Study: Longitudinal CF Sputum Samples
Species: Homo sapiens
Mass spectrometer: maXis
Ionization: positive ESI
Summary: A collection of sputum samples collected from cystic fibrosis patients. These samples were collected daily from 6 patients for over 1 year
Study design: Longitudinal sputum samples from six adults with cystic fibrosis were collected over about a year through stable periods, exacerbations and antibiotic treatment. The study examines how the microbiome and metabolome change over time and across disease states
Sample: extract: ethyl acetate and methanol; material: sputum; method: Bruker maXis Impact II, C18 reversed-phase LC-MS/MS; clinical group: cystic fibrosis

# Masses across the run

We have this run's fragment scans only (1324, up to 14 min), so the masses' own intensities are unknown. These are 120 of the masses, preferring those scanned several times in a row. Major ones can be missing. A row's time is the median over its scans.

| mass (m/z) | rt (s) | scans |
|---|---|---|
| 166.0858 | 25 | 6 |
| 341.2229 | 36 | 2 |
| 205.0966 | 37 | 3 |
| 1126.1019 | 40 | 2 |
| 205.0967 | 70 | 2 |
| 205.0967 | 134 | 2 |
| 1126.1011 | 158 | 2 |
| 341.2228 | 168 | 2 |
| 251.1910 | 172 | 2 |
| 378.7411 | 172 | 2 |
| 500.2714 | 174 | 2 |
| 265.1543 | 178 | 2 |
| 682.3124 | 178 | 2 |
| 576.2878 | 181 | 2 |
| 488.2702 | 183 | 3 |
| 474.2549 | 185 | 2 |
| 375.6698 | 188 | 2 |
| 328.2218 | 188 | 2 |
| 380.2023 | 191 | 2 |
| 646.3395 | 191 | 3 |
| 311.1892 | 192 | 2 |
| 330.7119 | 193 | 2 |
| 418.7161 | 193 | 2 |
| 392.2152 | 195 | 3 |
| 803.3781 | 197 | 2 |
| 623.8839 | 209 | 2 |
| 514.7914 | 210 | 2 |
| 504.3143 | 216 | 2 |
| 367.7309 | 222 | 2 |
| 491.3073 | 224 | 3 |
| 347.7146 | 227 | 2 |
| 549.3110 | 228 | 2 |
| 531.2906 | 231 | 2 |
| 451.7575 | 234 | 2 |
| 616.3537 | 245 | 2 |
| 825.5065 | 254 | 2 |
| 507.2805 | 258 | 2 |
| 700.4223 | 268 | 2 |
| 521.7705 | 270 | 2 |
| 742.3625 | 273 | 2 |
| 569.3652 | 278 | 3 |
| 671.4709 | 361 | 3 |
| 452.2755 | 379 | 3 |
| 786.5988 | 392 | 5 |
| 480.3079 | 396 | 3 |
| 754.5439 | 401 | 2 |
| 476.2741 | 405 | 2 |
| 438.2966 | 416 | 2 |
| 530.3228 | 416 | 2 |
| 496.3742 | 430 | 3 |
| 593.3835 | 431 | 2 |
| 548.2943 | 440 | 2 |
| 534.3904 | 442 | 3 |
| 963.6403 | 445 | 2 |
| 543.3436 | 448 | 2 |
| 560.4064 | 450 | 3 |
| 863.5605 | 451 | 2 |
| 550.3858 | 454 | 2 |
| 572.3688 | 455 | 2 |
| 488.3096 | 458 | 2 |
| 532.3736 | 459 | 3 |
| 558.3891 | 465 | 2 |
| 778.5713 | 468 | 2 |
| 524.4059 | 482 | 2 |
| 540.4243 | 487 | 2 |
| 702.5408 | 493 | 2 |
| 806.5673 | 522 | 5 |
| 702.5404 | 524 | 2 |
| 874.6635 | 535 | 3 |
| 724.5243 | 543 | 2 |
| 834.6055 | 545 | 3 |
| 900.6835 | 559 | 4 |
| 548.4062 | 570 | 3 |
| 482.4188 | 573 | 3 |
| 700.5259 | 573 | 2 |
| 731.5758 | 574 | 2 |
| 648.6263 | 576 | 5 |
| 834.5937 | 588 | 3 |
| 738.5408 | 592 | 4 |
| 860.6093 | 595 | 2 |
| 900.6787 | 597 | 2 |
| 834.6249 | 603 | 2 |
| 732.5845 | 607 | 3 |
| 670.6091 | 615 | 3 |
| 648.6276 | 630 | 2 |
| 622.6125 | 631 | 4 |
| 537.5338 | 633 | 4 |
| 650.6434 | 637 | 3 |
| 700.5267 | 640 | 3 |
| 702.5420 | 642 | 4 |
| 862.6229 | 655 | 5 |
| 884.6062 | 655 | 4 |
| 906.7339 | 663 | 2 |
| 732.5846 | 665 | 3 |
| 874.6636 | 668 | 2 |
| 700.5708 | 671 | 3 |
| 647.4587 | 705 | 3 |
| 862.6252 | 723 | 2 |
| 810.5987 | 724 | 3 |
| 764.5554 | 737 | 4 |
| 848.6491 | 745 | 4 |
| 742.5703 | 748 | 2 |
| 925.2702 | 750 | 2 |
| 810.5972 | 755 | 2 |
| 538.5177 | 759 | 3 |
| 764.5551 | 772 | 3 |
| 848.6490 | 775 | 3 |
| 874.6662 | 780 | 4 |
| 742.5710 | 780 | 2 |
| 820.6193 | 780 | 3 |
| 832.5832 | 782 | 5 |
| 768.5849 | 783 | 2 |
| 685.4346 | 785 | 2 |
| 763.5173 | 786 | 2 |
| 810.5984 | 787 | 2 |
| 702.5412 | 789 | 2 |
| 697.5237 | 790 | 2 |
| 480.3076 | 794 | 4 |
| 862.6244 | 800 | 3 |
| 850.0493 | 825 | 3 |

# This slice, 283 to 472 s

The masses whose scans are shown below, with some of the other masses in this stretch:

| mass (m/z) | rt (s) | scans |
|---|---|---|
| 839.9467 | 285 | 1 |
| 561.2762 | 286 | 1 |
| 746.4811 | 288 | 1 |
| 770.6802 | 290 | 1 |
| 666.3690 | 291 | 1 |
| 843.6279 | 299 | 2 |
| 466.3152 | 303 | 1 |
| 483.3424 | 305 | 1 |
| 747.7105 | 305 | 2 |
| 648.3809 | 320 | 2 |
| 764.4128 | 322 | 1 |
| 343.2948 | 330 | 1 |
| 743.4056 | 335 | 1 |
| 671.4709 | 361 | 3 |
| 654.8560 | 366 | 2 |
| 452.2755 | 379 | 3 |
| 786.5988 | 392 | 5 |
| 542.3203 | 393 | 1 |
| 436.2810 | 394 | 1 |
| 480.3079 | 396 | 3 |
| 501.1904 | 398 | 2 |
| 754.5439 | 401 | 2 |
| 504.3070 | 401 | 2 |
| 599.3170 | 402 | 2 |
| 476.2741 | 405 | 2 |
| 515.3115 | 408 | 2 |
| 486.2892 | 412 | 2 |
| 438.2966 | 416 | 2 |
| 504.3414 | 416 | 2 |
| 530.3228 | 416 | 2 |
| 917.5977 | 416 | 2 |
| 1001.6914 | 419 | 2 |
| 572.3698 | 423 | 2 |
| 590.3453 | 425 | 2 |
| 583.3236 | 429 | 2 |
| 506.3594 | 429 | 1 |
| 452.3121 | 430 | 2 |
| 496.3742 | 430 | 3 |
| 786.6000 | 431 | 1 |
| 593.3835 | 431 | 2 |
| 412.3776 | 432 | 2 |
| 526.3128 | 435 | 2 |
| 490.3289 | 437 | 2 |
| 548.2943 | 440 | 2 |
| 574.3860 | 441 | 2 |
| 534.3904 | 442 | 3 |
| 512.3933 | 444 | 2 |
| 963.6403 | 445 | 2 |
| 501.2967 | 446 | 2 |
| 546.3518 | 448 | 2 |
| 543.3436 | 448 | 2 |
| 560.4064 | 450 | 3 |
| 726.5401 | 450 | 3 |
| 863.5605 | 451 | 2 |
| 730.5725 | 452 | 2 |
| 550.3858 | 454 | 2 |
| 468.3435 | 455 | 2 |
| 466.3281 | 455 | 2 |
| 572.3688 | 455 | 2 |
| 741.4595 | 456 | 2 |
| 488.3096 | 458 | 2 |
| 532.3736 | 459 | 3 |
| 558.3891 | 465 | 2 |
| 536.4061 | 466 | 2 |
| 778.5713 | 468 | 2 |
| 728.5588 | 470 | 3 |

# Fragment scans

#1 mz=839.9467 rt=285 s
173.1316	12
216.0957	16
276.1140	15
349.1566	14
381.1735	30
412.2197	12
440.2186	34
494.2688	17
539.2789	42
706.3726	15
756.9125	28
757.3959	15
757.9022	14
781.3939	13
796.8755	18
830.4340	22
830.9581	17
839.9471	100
Small ions: 173.1316 C13H17+.

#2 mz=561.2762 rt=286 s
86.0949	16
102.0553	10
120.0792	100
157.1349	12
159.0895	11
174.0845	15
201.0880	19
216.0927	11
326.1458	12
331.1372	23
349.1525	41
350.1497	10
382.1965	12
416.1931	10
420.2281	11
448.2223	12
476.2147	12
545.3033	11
No confident match or formula.

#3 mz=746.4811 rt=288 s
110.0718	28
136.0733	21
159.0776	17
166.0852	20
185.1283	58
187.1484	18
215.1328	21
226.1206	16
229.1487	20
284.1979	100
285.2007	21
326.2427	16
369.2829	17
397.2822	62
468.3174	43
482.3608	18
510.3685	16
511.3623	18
Ion formula probably C38H64N7O8+. This scan alone may not settle the call. Confidence 0.82.
Annotated peaks: 482.3608 = C31H48NO3+; 468.3174 = C23H42N5O5+; 369.2829 = C17H35N7O2+•; 326.2427 = C17H32N3O3+; 226.1206 = C13H14N4+•; 187.1484 = C14H19+; 185.1283 = C9H17N2O2+; 166.0852 = C9H12NO2+; 159.0776 = C9H9N3+•; 110.0718 = C5H8N3+

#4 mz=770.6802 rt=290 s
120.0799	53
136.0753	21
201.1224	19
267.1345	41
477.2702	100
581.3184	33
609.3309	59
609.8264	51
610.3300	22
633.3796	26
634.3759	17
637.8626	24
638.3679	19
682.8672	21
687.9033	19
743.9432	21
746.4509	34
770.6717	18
Small ions: 136.0753 C8H10NO+, 120.0799 C8H10N+. Possible markers: 136.0753 (tyrosine immonium), 120.0799 (phenylalanine immonium).

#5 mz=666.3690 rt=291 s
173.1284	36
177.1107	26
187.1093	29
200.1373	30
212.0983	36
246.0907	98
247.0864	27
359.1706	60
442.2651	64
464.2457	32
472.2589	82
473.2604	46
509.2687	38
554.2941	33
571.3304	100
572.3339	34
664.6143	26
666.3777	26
Small ions: 173.1284 C8H17N2O2+.

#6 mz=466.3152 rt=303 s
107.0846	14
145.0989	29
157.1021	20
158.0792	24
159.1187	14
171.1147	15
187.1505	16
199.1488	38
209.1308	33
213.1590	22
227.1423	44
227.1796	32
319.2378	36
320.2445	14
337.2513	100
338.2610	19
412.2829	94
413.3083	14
The ion is C26H44NO6+. Another ion of the same compound would help confirm this.

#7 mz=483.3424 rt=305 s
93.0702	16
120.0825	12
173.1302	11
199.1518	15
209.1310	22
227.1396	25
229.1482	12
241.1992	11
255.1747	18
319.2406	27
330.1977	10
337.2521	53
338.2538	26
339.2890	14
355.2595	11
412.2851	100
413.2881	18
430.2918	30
Ion formula probably C26H47N2O6+.

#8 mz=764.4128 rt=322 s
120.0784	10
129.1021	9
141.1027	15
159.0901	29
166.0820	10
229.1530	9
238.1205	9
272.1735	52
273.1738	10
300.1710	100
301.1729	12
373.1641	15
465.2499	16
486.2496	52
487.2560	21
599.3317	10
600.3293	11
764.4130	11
C43H54N7O6+; most likely C43H53N7O6 as [M+H]+. No structure assigned. Confidence 0.91.
Annotated peaks: 764.4130 = precursor; 599.3317 = C34H43N6O4+; 300.1710 = C19H24O3+•; 272.1735 = C14H20N6+•; 229.1530 = C11H21N2O3+; 166.0820 = C4H12N3O4+; 159.0901 = C10H11N2+; 141.1027 = C7H13N2O+; 129.1021 = C6H13N2O+

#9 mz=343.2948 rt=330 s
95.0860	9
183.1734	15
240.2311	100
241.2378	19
The ion is C19H39N2O3+. Confidence 1.00.
Annotated peaks: 240.2311 = C15H30NO+; 183.1734 = C12H23O+; 95.0860 = C7H11+

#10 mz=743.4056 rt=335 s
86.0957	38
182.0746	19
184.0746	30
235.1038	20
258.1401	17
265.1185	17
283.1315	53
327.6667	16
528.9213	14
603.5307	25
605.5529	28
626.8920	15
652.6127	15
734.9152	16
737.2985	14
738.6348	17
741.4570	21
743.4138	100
Small ions: 86.0957 C5H12N+.

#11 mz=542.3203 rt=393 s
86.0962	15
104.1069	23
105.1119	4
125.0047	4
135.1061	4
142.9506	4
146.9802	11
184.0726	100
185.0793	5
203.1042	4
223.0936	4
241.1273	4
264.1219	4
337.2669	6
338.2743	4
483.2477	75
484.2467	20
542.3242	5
The ion is C26H50NNaO7P+. Confidence 0.97.
Annotated peaks: 542.3242 = precursor; 483.2477 = C23H41NaO7P+; 264.1219 = C14H18NO4+; 203.1042 = C11H16NaO2+; 185.0793 = C9H13O4+; 142.9506 = C2HNaO4P+; 104.1069 = C5H14NO+; 86.0962 = C5H12N+

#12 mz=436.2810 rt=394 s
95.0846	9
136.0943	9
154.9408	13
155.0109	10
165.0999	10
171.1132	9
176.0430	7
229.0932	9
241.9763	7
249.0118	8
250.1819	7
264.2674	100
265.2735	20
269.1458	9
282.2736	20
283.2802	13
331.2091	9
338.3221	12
The ion is C21H43NO6P+. Confidence 0.90.
Annotated peaks: 264.2674 = C18H34N+; 95.0846 = C7H11+

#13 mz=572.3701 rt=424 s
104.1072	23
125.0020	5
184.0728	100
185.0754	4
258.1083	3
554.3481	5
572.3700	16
LPC 22:4, C30H54NO7P, [M+H]+; lysophosphatidylcholine by its class-specific fragments. The chain is known only by its carbons and double bonds.
Annotated peaks: 572.3700 = precursor; 104.1072 = C5H14NO+

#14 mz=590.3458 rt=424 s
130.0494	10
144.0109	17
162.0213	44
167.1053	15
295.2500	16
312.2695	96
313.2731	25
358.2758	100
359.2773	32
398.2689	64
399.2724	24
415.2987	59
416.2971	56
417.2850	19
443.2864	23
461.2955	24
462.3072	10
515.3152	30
C28H52N3O8S+; most likely C28H51N3O8S as [M+H]+. No structure assigned. Confidence 0.90.
Annotated peaks: 443.2864 = C23H41NO7+•; 417.2850 = C25H39NO4+•; 416.2971 = C26H42NOS+; 415.2987 = C22H43N2O3S+; 398.2689 = C25H36NO3+; 358.2758 = C20H40NO2S+; 167.1053 = C10H15O2+; 162.0213 = C5H8NO3S+; 144.0109 = C5H6NO2S+; 130.0494 = C5H8NO3+

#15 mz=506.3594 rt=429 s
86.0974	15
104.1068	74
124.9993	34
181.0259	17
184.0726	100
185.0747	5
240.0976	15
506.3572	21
The ion is C26H53NO6P+. Confidence 1.00.
Annotated peaks: 506.3572 = precursor; 181.0259 = C5H10O5P+; 124.9993 = C2H6O4P+; 104.1068 = C5H14NO+

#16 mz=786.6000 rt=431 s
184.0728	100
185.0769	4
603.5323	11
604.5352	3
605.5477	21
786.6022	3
Fragments are those of a phosphatidylcholine. Mass fits PC 36:2, C44H84NO8P, as [M+H]+.
Annotated peaks: 786.6022 = precursor; 605.5477 = C39H73O4+; 603.5323 = C39H71O4+

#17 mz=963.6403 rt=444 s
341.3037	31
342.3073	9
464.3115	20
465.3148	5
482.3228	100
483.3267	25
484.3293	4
The ion is C46H97N2O14P2+. Confidence 0.95. Class: Glycerophospholipids.
Annotated peaks: 482.3228 = C23H49NO7P+; 464.3115 = C23H47NO6P+; 341.3037 = C21H41O3+

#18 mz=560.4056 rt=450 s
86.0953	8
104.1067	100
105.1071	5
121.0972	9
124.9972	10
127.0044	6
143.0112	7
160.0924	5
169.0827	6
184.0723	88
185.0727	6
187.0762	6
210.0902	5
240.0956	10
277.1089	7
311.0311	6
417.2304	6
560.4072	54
The ion is C30H59NO6P+. Confidence 0.93. Class: Glycerophospholipids.
Annotated peaks: 560.4072 = precursor; 210.0902 = C14H12NO+; 104.1067 = C5H14NO+; 86.0953 = C5H12N+

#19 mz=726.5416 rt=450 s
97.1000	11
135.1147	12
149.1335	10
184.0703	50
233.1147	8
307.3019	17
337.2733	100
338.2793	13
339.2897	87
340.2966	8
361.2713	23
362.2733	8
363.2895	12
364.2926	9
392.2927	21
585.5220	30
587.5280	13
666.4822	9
The ion is C41H77NO7P+. Confidence 0.99.
Annotated peaks: 666.4822 = C38H69NO6P+; 585.5220 = C39H69O3+; 392.2927 = C27H38NO+; 361.2713 = C23H37O3+; 339.2897 = C24H37N+•; 337.2733 = C21H37O3+; 97.1000 = C7H13+

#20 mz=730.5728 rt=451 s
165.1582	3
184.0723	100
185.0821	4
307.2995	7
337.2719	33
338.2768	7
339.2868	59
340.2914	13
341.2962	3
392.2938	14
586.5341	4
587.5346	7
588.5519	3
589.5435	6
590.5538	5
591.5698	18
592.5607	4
The ion is C41H81NO7P+. Confidence 1.00.
Annotated peaks: 591.5698 = C39H75O3+; 392.2938 = C27H38NO+; 337.2719 = C21H37O3+; 307.2995 = C21H39O+

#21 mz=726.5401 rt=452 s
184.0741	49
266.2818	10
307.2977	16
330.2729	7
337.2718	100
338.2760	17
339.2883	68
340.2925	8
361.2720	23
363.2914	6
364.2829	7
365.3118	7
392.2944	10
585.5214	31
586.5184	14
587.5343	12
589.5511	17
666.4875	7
The ion is C41H77NO7P+. Confidence 0.99. Class: Glycerophospholipids.
Annotated peaks: 586.5184 = C38H68NO3+; 585.5214 = C39H69O3+; 392.2944 = C27H38NO+; 364.2829 = C22H38NO3+; 361.2720 = C23H37O3+; 339.2883 = C21H39O3+; 337.2718 = C21H37O3+; 307.2977 = C21H39O+

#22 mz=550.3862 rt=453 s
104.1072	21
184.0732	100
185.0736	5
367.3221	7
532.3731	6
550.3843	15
Level 3: LPC 20:1 | C28H56NO7P | [M+H]+.
Annotated peaks: 550.3843 = precursor; 532.3731 = C28H55NO6P+; 104.1072 = C5H14NO+

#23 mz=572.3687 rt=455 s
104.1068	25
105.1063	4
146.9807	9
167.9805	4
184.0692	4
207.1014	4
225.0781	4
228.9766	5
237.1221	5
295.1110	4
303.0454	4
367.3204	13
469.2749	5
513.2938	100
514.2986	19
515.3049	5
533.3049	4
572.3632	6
Comes out with scan 22, and the two masses fit one molecule, C28H56NO7P, as [M+H]+ there and [M+Na]+ here. So this ion is probably C28H56NNaO7P+.
Annotated peaks: 572.3632 = precursor; 513.2938 = C25H47NaO7P+; 367.3204 = C23H43O3+; 207.1014 = C12H15O3+; 146.9807 = C2H5NaO4P+; 104.1068 = C5H14NO+

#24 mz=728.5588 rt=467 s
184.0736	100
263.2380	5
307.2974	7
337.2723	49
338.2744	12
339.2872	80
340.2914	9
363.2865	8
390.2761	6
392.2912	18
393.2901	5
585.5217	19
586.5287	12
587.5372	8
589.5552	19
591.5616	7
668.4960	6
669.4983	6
The ion is C41H79NO7P+. Confidence 1.00.
Annotated peaks: 589.5552 = C39H73O3+; 587.5372 = C39H71O3+; 586.5287 = C35H73NO3P+; 585.5217 = C39H69O3+; 392.2912 = C20H43NO4P+; 390.2761 = C20H41NO4P+; 339.2872 = C21H39O3+; 337.2723 = C21H37O3+

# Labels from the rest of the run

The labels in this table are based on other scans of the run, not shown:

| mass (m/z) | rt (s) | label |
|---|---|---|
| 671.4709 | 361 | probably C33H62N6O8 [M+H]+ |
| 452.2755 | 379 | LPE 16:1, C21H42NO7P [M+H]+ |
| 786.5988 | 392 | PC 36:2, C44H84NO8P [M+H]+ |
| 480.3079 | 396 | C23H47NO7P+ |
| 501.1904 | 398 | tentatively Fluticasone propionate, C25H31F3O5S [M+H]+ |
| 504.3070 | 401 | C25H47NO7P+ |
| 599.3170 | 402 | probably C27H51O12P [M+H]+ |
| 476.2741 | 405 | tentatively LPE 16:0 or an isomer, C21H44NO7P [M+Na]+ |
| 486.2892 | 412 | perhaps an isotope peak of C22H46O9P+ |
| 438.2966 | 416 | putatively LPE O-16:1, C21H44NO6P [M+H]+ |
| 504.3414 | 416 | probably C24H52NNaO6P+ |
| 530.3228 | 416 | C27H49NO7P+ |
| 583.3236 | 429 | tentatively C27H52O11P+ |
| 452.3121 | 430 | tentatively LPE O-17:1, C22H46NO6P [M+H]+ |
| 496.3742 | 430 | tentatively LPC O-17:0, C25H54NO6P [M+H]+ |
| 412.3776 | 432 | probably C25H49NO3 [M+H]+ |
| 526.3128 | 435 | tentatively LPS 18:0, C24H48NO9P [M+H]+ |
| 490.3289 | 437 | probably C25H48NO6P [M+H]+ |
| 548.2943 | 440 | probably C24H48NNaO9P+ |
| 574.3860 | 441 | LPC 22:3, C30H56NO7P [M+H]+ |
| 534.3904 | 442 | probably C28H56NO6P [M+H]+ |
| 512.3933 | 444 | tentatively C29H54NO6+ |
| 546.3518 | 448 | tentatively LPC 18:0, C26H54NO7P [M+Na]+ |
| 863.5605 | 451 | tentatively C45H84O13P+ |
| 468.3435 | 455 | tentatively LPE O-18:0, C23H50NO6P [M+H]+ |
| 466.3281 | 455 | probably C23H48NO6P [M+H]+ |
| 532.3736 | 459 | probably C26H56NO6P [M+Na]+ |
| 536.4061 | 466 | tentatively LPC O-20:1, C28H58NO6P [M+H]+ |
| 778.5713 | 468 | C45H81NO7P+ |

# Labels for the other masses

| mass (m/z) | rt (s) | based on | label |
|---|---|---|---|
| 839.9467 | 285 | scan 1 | not assigned |
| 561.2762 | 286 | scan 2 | not assigned |
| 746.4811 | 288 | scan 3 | tentatively C38H64N7O8+ |
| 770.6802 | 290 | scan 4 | not assigned |
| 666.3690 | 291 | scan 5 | not assigned |
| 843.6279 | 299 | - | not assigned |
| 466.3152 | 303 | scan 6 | probably C26H44NO6+ |
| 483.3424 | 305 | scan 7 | tentatively C26H47N2O6+ |
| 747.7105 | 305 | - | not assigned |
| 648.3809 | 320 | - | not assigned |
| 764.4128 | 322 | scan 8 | probably C43H53N7O6 [M+H]+ |
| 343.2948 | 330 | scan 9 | C19H39N2O3+ |
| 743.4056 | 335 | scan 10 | not assigned |
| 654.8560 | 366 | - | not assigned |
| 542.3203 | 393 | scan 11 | C26H50NNaO7P+ |
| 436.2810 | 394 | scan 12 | C21H43NO6P+ |
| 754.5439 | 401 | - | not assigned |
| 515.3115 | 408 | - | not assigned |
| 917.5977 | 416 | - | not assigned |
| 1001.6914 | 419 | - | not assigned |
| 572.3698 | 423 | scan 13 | LPC 22:4, C30H54NO7P [M+H]+ |
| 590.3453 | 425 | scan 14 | probably C28H51N3O8S [M+H]+ |
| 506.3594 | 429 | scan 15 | C26H53NO6P+ |
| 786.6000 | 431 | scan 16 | PC 36:2, C44H84NO8P [M+H]+ |
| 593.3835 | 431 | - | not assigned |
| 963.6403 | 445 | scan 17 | C46H97N2O14P2+ |
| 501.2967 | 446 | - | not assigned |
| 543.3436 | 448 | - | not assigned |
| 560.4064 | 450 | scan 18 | C30H59NO6P+ |
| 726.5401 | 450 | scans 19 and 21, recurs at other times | C41H77NO7P+ (perhaps background, or a peak's tail) |
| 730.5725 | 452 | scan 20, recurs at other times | C41H81NO7P+ (perhaps background, or a peak's tail) |
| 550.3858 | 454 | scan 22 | LPC 20:1, C28H56NO7P [M+H]+ |
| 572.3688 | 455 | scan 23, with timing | probably [M+Na]+ of the molecule that gives 550.3858 (LPC 20:1) |
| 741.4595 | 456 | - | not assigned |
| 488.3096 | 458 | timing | probably [M+Na]+ of the molecule that gives 466.3281 (C23H48NO6P) |
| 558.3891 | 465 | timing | probably [M+Na]+ of the molecule that gives 536.4061 (tentatively LPC O-20:1) |
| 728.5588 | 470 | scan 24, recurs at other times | C41H79NO7P+ (perhaps background, or a peak's tail) |

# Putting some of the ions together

- At 454 s, 2 masses probably come from one molecule, LPC 20:1 (C28H56NO7P): 550.3858 [M+H]+ and 572.3688 [M+Na]+.
- At 455 s, 2 masses probably come from one molecule, C23H48NO6P: 466.3281 [M+H]+ and 488.3096 [M+Na]+.
- At 466 s, 2 masses probably come from one molecule, tentatively LPC O-20:1 (C28H58NO6P): 536.4061 [M+H]+ and 558.3891 [M+Na]+.